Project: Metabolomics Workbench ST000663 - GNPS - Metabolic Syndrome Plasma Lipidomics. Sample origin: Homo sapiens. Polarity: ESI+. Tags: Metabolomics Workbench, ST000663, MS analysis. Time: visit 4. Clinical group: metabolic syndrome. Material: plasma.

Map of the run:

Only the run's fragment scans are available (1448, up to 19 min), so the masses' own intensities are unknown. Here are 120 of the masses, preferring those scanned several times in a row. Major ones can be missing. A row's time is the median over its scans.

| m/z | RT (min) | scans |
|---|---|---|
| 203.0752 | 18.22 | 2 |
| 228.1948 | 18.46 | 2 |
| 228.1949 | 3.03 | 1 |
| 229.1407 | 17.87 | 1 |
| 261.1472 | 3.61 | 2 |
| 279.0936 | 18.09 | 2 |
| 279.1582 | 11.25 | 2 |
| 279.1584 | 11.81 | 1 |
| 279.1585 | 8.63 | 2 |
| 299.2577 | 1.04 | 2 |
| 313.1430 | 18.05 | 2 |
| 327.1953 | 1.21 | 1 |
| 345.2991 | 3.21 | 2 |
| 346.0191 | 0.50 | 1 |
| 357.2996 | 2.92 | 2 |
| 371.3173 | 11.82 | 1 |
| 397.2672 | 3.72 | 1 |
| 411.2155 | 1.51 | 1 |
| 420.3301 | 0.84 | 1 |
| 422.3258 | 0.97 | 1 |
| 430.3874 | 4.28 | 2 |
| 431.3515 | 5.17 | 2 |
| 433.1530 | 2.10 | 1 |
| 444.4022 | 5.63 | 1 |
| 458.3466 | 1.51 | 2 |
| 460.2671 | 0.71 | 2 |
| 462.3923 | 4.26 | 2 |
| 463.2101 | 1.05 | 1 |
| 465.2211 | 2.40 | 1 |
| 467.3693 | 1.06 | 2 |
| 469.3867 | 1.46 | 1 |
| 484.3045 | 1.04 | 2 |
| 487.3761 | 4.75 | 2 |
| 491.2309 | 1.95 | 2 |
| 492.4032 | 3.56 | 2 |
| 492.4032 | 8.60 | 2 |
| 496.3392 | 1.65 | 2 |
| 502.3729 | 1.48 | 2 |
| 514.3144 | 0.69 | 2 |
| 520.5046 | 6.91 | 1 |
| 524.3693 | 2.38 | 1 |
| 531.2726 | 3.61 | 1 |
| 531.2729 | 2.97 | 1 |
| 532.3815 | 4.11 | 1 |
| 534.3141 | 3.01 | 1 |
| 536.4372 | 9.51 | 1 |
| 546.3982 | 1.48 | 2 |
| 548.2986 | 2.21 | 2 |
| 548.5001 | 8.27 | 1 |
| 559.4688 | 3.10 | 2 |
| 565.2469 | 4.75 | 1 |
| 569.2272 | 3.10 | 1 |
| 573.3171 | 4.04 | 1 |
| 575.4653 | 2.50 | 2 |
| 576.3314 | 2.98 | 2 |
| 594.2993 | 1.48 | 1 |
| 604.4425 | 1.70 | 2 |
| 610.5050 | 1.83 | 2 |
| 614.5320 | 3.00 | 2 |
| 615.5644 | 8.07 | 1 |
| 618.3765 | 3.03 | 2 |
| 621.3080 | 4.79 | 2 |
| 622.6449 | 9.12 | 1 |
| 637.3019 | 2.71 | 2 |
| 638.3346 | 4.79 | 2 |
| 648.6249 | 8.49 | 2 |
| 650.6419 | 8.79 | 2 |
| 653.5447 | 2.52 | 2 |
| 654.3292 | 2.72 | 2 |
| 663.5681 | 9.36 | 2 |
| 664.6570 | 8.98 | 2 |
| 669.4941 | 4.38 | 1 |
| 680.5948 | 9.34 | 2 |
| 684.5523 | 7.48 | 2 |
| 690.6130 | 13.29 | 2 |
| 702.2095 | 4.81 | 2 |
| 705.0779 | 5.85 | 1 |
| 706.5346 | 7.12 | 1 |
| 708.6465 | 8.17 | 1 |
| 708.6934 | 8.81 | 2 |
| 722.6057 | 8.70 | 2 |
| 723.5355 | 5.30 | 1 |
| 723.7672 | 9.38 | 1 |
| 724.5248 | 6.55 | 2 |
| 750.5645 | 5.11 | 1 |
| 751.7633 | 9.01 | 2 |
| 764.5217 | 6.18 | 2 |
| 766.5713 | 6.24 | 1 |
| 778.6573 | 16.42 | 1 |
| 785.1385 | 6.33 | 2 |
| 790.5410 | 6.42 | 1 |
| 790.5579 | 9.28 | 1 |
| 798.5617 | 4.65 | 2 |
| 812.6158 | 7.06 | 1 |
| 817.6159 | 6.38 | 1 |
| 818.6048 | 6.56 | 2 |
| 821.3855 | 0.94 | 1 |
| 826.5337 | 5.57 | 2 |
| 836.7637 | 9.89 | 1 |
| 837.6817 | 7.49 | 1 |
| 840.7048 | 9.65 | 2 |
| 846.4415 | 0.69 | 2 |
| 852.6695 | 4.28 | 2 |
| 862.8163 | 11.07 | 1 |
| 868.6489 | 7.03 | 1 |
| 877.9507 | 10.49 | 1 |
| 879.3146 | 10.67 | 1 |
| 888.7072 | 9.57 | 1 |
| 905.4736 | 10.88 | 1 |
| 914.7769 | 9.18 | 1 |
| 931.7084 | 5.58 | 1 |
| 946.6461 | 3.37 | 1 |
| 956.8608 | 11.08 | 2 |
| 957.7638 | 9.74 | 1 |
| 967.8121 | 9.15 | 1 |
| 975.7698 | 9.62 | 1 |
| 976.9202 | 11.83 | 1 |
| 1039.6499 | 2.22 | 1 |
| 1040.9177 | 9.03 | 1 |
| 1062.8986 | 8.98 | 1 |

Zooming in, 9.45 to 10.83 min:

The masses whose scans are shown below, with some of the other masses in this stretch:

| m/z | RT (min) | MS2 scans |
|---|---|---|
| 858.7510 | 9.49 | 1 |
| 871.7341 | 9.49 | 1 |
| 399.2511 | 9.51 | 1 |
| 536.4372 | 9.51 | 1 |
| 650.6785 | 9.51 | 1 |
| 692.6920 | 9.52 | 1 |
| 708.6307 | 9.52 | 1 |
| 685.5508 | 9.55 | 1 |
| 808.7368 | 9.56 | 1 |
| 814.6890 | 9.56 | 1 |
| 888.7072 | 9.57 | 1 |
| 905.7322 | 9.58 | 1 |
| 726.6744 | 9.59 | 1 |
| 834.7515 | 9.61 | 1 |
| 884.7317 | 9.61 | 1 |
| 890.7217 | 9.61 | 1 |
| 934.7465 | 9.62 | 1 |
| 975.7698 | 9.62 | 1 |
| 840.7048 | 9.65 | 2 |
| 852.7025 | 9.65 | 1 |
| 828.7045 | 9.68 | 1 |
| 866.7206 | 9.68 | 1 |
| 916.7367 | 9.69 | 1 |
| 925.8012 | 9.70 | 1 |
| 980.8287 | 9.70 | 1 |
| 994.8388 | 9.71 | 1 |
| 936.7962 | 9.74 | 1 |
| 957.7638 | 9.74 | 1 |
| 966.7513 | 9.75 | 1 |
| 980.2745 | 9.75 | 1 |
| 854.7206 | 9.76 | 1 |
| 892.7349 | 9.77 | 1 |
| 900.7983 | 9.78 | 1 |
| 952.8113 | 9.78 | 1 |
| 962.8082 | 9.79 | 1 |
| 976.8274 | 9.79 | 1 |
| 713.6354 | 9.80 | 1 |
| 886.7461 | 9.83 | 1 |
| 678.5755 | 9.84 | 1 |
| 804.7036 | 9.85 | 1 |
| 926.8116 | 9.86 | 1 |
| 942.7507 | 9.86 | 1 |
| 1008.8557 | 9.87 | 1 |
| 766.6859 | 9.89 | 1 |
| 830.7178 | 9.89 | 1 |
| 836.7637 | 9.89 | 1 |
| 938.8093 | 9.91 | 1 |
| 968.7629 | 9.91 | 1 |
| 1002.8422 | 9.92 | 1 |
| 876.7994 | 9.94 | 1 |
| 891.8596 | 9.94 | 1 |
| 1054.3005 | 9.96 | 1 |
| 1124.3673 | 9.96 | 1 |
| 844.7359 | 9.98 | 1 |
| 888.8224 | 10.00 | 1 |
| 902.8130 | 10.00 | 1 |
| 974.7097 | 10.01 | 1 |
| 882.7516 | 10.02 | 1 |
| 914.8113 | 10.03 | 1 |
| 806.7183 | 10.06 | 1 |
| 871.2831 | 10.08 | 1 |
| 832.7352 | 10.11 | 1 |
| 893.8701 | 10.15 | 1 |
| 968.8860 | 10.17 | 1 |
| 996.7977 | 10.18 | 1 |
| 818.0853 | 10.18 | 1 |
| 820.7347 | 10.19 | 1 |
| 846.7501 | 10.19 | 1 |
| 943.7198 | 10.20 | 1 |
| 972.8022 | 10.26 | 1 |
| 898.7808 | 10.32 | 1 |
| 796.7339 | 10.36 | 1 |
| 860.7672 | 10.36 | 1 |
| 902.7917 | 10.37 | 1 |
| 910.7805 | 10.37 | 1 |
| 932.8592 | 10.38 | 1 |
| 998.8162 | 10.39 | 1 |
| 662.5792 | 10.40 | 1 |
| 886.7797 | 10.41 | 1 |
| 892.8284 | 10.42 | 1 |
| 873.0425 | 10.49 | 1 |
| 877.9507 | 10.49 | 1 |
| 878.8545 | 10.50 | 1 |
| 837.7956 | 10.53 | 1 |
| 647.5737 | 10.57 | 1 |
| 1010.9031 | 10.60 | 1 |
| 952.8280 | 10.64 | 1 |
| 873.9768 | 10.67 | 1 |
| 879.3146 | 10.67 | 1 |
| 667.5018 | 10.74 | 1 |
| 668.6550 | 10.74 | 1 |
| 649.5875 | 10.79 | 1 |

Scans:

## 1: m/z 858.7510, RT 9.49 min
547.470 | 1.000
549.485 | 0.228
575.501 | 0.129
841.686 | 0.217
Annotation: C54H100NO6+; most likely C54H96O6 as [M+NH4]+. No structure assigned. Estimated probability 0.98.
Fragment ions:
547.470 C35H63O4+
549.485 C35H65O4+
575.501 C37H67O4+

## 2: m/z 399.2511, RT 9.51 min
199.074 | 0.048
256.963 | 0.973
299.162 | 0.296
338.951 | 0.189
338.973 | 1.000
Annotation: Tentative composition C18H40O7P+. Some main peaks are unassigned, so the spectrum may be mixed.

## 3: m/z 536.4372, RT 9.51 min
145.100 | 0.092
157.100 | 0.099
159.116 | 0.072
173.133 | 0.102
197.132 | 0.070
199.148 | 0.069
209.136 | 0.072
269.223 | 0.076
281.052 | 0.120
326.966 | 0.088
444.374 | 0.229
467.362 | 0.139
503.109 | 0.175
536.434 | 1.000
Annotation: Fragments with one fitting formula: 173.133 C13H17+.

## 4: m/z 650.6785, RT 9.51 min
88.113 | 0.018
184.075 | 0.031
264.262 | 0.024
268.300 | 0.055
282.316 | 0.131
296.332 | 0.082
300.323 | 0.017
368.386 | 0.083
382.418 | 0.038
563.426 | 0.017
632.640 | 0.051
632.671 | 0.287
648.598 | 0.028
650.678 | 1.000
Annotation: C43H88NO2+; most likely C43H87NO2 as [M+H]+. No structure assigned. Estimated probability 0.91.
Fragment ions:
268.300 C18H38N+
282.316 C19H40N+
296.332 C20H42N+
632.671 C43H86NO+
650.678 C43H88NO2+ (precursor)
Chance of each structure for C43H87NO2 [M+H]+:
CCCCCCCCCCCCCCCCCCCCCCCC(=O)NC(CC)C(O)CCCCCCCCCCCCCCC (in silico) (0.08)
CCCCCCCCCCCCCCCCCCCCCCCC(=O)NC(C)C(O)CCCCCCCCCCCCCCCC (in silico) (0.07)
other (0.85)

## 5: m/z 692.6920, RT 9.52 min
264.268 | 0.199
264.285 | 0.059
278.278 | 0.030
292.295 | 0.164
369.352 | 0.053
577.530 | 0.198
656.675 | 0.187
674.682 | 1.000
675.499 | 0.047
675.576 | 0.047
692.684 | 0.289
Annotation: C45H90NO3+; most likely C45H89NO3 as [M+H]+. No structure assigned. Estimated probability 0.95.
Fragment ions:
264.268 C18H34N+
369.352 C27H45+
656.675 C45H86NO+
674.682 C45H88NO2+

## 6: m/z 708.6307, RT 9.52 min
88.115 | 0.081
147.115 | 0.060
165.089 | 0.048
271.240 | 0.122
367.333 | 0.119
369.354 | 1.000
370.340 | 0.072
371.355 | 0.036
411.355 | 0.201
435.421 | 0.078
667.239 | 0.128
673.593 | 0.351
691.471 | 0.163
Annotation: C47H82NO3+; most likely C47H78O3 as [M+NH4]+. No structure assigned. A better scan would help confirm this. Estimated probability 0.73.
Fragment ions:
369.354 C27H45+
435.421 C29H55O2+
673.593 C47H77O2+
Chance of each structure for C47H78O3 [M+NH4]+:
CCCCCc1oc(CCCCCCCCC(=O)OC2CCC3(C)C(=CCC4C3CCC3(C)C(C(C)CCCC(C)C)CCC43)C2)c(C)c1C (0.05)
CCCCCCc1cc(C)c(CCCCCCCCC(=O)OC2CCC3(C)C(=CCC4C3CCC3(C)C(C(C)CCCC(C)C)CCC43)C2)o1 (0.04)
CCCc1oc(CCCCCCCCCCC(=O)OC2CCC3(C)C(=CCC4C3CCC3(C)C(C(C)CCCC(C)C)CCC43)C2)c(C)c1C (0.03)
other (0.88)

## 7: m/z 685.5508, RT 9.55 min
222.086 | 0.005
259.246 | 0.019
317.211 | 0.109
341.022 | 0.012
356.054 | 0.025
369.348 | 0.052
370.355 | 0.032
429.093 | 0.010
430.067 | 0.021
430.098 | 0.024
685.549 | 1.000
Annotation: Likely the lipid CE 18:3;O (C45H74O3, [M+Na]+). Estimated probability 0.74.

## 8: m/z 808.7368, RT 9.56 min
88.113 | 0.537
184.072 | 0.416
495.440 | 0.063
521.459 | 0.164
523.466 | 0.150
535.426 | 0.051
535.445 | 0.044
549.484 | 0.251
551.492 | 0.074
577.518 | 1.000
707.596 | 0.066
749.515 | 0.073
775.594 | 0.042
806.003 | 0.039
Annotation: Level 4: C50H98NO6+.
Fragment ions:
88.113 C5H14N+
495.440 C31H59O4+
521.459 C33H61O4+
577.518 C37H69O4+

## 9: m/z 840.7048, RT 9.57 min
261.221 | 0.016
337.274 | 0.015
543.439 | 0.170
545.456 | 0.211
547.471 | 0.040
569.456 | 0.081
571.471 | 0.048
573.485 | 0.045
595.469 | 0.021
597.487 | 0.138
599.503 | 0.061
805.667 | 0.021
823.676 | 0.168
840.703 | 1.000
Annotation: Level 3: TG 50:6 | C53H90O6 | [M+NH4]+.
Fragment ions:
261.221 C18H29O+
337.274 C21H37O3+
543.439 C35H59O4+
545.456 C35H61O4+
547.471 C35H63O4+
569.456 C37H61O4+
571.471 C37H63O4+
573.485 C37H65O4+
595.469 C39H63O4+
597.487 C39H65O4+
599.503 C39H67O4+
805.667 C53H89O5+
840.703 C53H94NO6+ (precursor)

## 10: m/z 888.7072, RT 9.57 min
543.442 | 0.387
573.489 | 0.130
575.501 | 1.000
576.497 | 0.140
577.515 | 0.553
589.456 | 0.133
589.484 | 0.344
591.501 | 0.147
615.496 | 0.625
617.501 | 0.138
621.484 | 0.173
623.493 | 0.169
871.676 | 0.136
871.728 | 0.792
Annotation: triacylglycerol; TG 54:10; C57H90O6; [M+NH4]+.
Fragment ions:
543.442 C35H59O4+
573.489 C37H65O4+
575.501 C37H67O4+
576.497 C36H66NO4+
589.484 C37H65O5+
591.501 C37H67O5+
615.496 C39H67O5+
623.493 C40H65NO4+•
871.676 C57H91O6+

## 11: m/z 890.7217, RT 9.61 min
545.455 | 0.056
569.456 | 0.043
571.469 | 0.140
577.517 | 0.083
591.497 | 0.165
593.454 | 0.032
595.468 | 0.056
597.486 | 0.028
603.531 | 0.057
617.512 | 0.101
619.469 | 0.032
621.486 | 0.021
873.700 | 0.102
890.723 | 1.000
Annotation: Level 3: TG 54:9 | C57H92O6 | [M+NH4]+.
Fragment ions:
545.455 C35H61O4+
569.456 C37H61O4+
571.469 C37H63O4+
577.517 C37H69O4+
591.497 C37H67O5+
593.454 C39H61O4+
597.486 C39H65O4+
617.512 C39H69O5+
619.469 C41H63O4+
621.486 C41H65O4+
873.700 C57H93O6+
890.723 C57H96NO6+ (precursor)

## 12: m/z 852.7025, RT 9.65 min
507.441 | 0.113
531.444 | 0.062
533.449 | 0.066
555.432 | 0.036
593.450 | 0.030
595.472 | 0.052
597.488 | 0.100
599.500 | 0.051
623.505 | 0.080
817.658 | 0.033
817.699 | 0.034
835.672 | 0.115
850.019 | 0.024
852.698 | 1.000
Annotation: Formula only (level 4): ion C54H94NO6+; adduct uncertain.
Fragment ions:
507.441 C32H59O4+
555.432 C35H57NO4+•
595.472 C39H63O4+
597.488 C39H65O4+
623.505 C41H67O4+
817.699 C54H91NO4+•

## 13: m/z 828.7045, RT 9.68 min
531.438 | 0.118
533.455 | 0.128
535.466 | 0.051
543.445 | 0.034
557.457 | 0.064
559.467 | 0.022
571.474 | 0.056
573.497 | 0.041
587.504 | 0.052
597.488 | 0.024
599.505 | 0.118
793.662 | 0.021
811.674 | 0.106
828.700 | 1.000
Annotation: Precursor ion composition C52H94NO6+; no structure assigned.
Fragment ions:
531.438 C34H59O4+
533.455 C34H61O4+
557.457 C36H61O4+
571.474 C37H63O4+
587.504 C38H67O4+
597.488 C39H65O4+
599.505 C39H67O4+
828.700 C52H94NO6+ (precursor)

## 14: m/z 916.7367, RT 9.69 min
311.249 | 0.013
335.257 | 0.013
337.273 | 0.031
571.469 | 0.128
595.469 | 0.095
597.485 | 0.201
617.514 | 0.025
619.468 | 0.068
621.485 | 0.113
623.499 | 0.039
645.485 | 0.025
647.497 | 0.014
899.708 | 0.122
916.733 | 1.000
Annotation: Lipid: TG 56:10 (C59H94O6, [M+NH4]+).
Fragment ions:
335.257 C21H35O3+
337.273 C21H37O3+
571.469 C37H63O4+
595.469 C39H63O4+
597.485 C39H65O4+
617.514 C39H69O5+
621.485 C41H65O4+
645.485 C43H65O4+
899.708 C59H95O6+
916.733 C59H98NO6+ (precursor)

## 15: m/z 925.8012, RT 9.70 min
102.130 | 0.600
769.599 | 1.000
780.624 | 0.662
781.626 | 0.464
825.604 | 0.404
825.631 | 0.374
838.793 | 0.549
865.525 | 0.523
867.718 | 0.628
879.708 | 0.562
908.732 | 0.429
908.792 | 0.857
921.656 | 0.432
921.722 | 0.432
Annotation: Tentative composition C59H106NO6+. The selected precursor is its M+1 isotope peak.

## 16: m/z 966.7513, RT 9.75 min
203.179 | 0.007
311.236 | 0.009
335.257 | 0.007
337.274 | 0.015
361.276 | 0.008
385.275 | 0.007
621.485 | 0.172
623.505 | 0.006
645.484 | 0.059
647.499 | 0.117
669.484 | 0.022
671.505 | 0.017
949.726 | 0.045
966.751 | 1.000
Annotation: Lipid: TG 60:13 (C63H96O6, [M+NH4]+).
Fragment ions:
311.236 C22H31O+
337.274 C21H37O3+
361.276 C23H37O3+
621.485 C41H65O4+
669.484 C45H65O4+
671.505 C45H67O4+
949.726 C63H97O6+
966.751 C63H100NO6+ (precursor)

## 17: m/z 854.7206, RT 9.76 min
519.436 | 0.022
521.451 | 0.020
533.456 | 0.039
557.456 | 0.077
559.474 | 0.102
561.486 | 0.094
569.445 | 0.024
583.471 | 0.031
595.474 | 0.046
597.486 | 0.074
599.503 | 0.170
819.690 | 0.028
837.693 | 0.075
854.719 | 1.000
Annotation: Lipid: TG 51:6 (C54H92O6, [M+NH4]+).
Fragment ions:
533.456 C34H61O4+
557.456 C36H61O4+
559.474 C36H63O4+
561.486 C36H65O4+
569.445 C36H59NO4+•
583.471 C38H63O4+
595.474 C39H63O4+
597.486 C39H65O4+
599.503 C39H67O4+
819.690 C54H91O5+
837.693 C54H93O6+
854.719 C54H96NO6+ (precursor)

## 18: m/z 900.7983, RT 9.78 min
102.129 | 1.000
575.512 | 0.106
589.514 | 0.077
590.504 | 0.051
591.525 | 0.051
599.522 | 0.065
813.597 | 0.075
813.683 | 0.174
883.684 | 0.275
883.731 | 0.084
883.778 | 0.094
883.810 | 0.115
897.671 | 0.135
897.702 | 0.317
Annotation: Ion formula C57H106NO6+; adduct and structure open. Estimated probability 0.94.
Fragment ions:
599.522 C36H71O6+
883.778 C57H103O6+

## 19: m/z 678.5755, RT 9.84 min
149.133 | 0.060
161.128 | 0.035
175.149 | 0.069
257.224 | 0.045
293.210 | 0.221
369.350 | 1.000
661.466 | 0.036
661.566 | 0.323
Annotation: Tentatively the lipid CE 18:4;O (C45H72O3, [M+NH4]+). Estimated probability 0.69.
Fragment ions:
149.133 C11H17+
175.149 C13H19+
293.210 C18H29O3+
369.350 C27H45+

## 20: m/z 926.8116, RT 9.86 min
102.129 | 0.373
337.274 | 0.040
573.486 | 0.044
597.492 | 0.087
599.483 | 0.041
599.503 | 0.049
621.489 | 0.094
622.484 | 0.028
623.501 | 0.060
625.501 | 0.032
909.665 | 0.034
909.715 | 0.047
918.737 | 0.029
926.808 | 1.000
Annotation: Ion formula C59H108NO6+; adduct and structure open. Estimated probability 1.00.
Fragment ions:
337.274 C21H37O3+
573.486 C37H65O4+
597.492 C39H65O4+
599.503 C39H67O4+
926.808 C59H108NO6+ (precursor)

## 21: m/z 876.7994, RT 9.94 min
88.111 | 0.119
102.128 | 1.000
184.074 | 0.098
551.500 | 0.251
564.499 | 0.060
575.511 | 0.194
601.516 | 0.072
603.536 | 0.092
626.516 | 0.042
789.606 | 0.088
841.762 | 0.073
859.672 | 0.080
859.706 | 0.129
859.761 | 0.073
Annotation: Ion formula C55H106NO6+; adduct and structure open. Estimated probability 1.00.
Fragment ions:
564.499 C35H66NO4+
603.536 C39H71O4+
841.762 C55H101O5+

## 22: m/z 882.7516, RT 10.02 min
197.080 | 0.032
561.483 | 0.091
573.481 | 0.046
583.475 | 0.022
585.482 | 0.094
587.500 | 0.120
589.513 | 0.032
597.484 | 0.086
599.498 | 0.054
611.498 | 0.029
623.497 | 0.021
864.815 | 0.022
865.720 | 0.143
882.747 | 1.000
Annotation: The ion is best explained as C56H100NO6+.
Fragment ions:
197.080 C10H13O4+
583.475 C38H63O4+
882.747 C56H100NO6+ (precursor)

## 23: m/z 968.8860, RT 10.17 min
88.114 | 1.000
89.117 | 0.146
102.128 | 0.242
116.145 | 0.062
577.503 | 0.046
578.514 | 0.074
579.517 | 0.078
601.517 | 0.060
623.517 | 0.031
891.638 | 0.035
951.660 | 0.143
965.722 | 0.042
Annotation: Fragments with one fitting formula: 116.145 C7H18N+, 102.128 C6H16N+.

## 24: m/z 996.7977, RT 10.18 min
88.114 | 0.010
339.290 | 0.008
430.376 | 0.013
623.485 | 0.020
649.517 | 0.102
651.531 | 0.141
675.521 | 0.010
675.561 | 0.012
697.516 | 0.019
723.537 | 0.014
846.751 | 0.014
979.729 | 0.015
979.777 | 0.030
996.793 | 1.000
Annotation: Level 3: TG 62:12 | C65H102O6 | [M+NH4]+.
Fragment ions:
339.290 C21H39O3+
623.485 C44H63O2+
649.517 C43H69O4+
697.516 C47H69O4+
723.537 C49H71O4+
979.777 C65H103O6+
996.793 C65H106NO6+ (precursor)

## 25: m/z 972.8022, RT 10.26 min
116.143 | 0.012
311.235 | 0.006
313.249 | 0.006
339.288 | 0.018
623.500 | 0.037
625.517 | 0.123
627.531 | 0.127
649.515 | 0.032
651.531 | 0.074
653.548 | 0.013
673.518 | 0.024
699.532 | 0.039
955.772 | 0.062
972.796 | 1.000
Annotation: triacylglycerol; TG 60:10; C63H102O6; [M+NH4]+.
Fragment ions:
116.143 C7H18N+
339.288 C21H39O3+
625.517 C41H69O4+
653.548 C43H73O4+
673.518 C45H69O4+
699.532 C47H71O4+
955.772 C63H103O6+
972.796 C63H106NO6+ (precursor)

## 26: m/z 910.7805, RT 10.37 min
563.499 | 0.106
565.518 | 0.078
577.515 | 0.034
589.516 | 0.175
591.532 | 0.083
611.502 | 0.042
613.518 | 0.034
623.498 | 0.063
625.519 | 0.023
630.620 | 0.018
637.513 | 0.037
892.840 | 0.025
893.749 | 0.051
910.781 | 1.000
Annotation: Ion formula C58H104NO6+; adduct and structure open. Estimated probability 0.99. Likely class: Glycerolipids.
Fragment ions:
565.518 C36H69O4+
589.516 C38H69O4+
591.532 C38H71O4+
611.502 C40H67O4+
613.518 C40H69O4+
625.519 C41H69O4+
630.620 C42H80NO2+
910.781 C58H104NO6+ (precursor)

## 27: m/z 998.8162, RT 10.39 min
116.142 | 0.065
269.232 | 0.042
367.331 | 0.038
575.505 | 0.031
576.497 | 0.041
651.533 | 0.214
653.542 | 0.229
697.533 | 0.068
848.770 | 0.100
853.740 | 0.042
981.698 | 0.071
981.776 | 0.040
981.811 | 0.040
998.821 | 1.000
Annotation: Ion formula C65H108NO6+; adduct and structure open. Estimated probability 0.91.
Fragment ions:
575.505 C37H67O4+
576.497 C36H66NO4+
651.533 C43H71O4+
653.542 C42H71NO4+•
697.533 C43H71NO6+•
853.740 C59H97O3+
981.811 C65H107NO5+•
998.821 C65H108NO6+ (precursor)

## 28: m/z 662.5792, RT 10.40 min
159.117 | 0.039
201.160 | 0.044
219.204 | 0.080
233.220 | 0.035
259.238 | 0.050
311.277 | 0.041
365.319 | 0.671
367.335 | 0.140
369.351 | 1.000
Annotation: Tentatively the lipid CE 18:4 (C45H72O2, [M+NH4]+). Estimated probability 0.66.
Fragment ions:
365.319 C27H41+
367.335 C27H43+
369.351 C27H45+

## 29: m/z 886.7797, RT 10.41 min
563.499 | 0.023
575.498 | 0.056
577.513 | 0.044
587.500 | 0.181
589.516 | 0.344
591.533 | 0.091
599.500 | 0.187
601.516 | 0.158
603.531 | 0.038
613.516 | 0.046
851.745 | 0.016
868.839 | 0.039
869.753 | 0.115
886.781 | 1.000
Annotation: Ion formula C56H104NO6+; adduct and structure open. A better scan would help confirm this.

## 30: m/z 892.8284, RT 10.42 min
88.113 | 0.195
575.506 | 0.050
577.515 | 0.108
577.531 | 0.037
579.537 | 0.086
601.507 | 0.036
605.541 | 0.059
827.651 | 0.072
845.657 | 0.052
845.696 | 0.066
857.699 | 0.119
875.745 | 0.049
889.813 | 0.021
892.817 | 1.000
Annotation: Tentative composition C56H110NO6+. A better scan would help confirm this.

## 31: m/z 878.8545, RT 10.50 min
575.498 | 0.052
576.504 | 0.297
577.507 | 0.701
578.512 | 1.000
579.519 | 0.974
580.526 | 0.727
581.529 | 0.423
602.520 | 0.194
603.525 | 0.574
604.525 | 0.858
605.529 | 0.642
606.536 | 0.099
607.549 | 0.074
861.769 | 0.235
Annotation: Tentative composition C56H112NO5+. A better scan would help confirm this.

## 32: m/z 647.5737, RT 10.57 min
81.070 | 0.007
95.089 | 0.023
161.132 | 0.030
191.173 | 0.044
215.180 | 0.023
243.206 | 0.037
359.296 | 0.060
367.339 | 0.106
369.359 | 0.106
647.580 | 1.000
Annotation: Tentative composition C45H75O2+. A better scan would help confirm this.

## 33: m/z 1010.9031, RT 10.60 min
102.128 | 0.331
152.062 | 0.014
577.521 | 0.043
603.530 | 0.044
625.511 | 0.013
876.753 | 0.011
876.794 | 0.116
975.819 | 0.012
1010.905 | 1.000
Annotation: Tentative composition C65H120NO6+. Estimated probability 0.76.
Fragment ions:
577.521 C37H69O4+
876.794 C59H104O4+•
1010.905 C65H120NO6+ (precursor)

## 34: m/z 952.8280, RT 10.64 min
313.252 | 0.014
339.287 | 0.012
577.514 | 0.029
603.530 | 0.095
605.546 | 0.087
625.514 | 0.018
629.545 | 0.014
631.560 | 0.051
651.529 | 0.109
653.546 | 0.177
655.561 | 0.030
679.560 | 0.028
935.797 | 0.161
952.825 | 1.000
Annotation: Level 4: C61H110NO6+.
Fragment ions:
313.252 C22H33O+
952.825 C61H110NO6+ (precursor)

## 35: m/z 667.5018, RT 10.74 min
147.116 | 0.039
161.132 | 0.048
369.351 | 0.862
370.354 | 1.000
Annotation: Candidate ion formulas, none certain: C41H67N2O5+ 0.30.

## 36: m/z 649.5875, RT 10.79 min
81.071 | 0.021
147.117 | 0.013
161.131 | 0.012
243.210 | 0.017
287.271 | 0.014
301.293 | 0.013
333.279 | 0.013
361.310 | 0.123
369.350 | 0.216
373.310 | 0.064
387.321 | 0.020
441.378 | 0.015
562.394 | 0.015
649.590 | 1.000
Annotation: Tentatively the lipid CE 18:2 (C45H76O2, [M+H]+). Estimated probability 0.55.
Fragment ions:
81.071 C6H9+
147.117 C11H15+
243.210 C18H27+
333.279 C22H37O2+
361.310 C24H41O2+
369.350 C27H45+
373.310 C25H41O2+
649.590 C45H77O2+ (precursor)

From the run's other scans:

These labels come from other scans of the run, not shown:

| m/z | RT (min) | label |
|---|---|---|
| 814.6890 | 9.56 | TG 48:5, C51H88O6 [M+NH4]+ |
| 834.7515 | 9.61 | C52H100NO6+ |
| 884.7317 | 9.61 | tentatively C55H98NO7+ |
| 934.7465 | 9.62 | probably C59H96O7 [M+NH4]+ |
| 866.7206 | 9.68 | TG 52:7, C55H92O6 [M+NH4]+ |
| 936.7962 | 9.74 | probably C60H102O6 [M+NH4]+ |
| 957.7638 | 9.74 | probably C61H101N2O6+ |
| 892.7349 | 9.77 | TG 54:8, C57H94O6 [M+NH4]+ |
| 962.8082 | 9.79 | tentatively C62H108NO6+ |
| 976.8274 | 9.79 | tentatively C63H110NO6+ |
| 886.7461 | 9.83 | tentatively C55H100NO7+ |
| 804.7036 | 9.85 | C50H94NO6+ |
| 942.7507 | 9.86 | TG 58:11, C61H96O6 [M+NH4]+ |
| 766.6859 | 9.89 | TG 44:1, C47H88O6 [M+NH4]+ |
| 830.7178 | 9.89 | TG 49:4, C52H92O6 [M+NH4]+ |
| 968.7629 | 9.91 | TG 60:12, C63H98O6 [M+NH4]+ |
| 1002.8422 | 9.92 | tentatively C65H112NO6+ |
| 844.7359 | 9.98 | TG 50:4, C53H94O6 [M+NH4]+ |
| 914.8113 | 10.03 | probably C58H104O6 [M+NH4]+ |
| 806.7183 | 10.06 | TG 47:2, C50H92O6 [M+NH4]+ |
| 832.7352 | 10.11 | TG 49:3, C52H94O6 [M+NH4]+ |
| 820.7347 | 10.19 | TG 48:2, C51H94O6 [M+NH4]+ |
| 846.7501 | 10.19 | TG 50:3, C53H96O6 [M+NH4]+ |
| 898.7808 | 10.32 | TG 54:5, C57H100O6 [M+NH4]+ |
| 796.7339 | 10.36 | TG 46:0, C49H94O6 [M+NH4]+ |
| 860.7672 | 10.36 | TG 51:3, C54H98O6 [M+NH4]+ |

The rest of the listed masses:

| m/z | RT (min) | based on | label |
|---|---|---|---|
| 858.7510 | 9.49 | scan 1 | probably C54H96O6 [M+NH4]+ |
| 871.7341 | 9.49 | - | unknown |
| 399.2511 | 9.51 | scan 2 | tentatively C18H40O7P+ (the spectrum may be mixed) |
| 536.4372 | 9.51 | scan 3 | unknown |
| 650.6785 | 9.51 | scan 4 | probably C43H87NO2 [M+H]+ |
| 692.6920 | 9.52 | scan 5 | probably C45H89NO3 [M+H]+ |
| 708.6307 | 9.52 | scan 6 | probably C47H78O3 [M+NH4]+ |
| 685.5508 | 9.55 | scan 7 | likely CE 18:3;O, C45H74O3 [M+Na]+ |
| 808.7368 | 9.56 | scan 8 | C50H98NO6+ |
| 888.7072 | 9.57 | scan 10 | TG 54:10, C57H90O6 [M+NH4]+ |
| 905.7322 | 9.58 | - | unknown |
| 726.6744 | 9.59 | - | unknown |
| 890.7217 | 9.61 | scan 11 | TG 54:9, C57H92O6 [M+NH4]+ |
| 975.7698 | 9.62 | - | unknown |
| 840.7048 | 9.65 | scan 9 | TG 50:6, C53H90O6 [M+NH4]+ |
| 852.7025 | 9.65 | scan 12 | C54H94NO6+ |
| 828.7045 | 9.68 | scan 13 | C52H94NO6+ |
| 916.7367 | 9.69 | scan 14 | TG 56:10, C59H94O6 [M+NH4]+ |
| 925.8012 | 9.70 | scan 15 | perhaps an isotope peak of C59H106NO6+ |
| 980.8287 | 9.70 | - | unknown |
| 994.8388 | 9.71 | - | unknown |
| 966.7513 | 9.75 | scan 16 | TG 60:13, C63H96O6 [M+NH4]+ |
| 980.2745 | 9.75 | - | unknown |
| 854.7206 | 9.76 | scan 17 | TG 51:6, C54H92O6 [M+NH4]+ |
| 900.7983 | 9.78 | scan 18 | C57H106NO6+ |
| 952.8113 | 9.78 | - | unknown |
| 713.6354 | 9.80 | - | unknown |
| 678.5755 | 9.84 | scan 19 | tentatively CE 18:4;O, C45H72O3 [M+NH4]+ |
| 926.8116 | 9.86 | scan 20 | C59H108NO6+ |
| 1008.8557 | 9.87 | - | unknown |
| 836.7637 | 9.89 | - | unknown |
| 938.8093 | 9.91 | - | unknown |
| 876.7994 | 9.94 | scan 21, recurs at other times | C55H106NO6+ (perhaps background, or a peak's tail) |
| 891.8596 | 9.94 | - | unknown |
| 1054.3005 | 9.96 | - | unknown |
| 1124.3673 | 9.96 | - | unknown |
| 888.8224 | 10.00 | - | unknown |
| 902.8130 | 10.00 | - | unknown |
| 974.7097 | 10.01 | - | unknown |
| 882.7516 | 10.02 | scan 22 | C56H100NO6+ |
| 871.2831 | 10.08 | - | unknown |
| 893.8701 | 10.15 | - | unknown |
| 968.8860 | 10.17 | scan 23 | unknown |
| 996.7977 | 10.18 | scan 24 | TG 62:12, C65H102O6 [M+NH4]+ |
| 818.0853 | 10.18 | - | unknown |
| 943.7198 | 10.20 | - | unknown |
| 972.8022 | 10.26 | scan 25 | TG 60:10, C63H102O6 [M+NH4]+ |
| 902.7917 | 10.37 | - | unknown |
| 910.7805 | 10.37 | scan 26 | C58H104NO6+ |
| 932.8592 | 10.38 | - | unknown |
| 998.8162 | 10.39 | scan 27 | C65H108NO6+ |
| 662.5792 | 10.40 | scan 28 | tentatively CE 18:4, C45H72O2 [M+NH4]+ |
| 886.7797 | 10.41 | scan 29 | probably C56H104NO6+ |
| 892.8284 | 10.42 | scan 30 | tentatively C56H110NO6+ |
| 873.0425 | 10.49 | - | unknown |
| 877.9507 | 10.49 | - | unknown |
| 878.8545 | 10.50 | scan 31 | tentatively C56H112NO5+ |
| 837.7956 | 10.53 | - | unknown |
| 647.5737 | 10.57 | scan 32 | tentatively C45H75O2+ |
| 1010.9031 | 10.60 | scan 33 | tentatively C65H120NO6+ |
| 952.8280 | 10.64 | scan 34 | C61H110NO6+ |
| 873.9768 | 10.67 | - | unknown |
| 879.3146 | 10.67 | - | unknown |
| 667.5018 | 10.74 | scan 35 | unknown |
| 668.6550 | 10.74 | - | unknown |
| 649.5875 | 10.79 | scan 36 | tentatively CE 18:2, C45H76O2 [M+H]+ |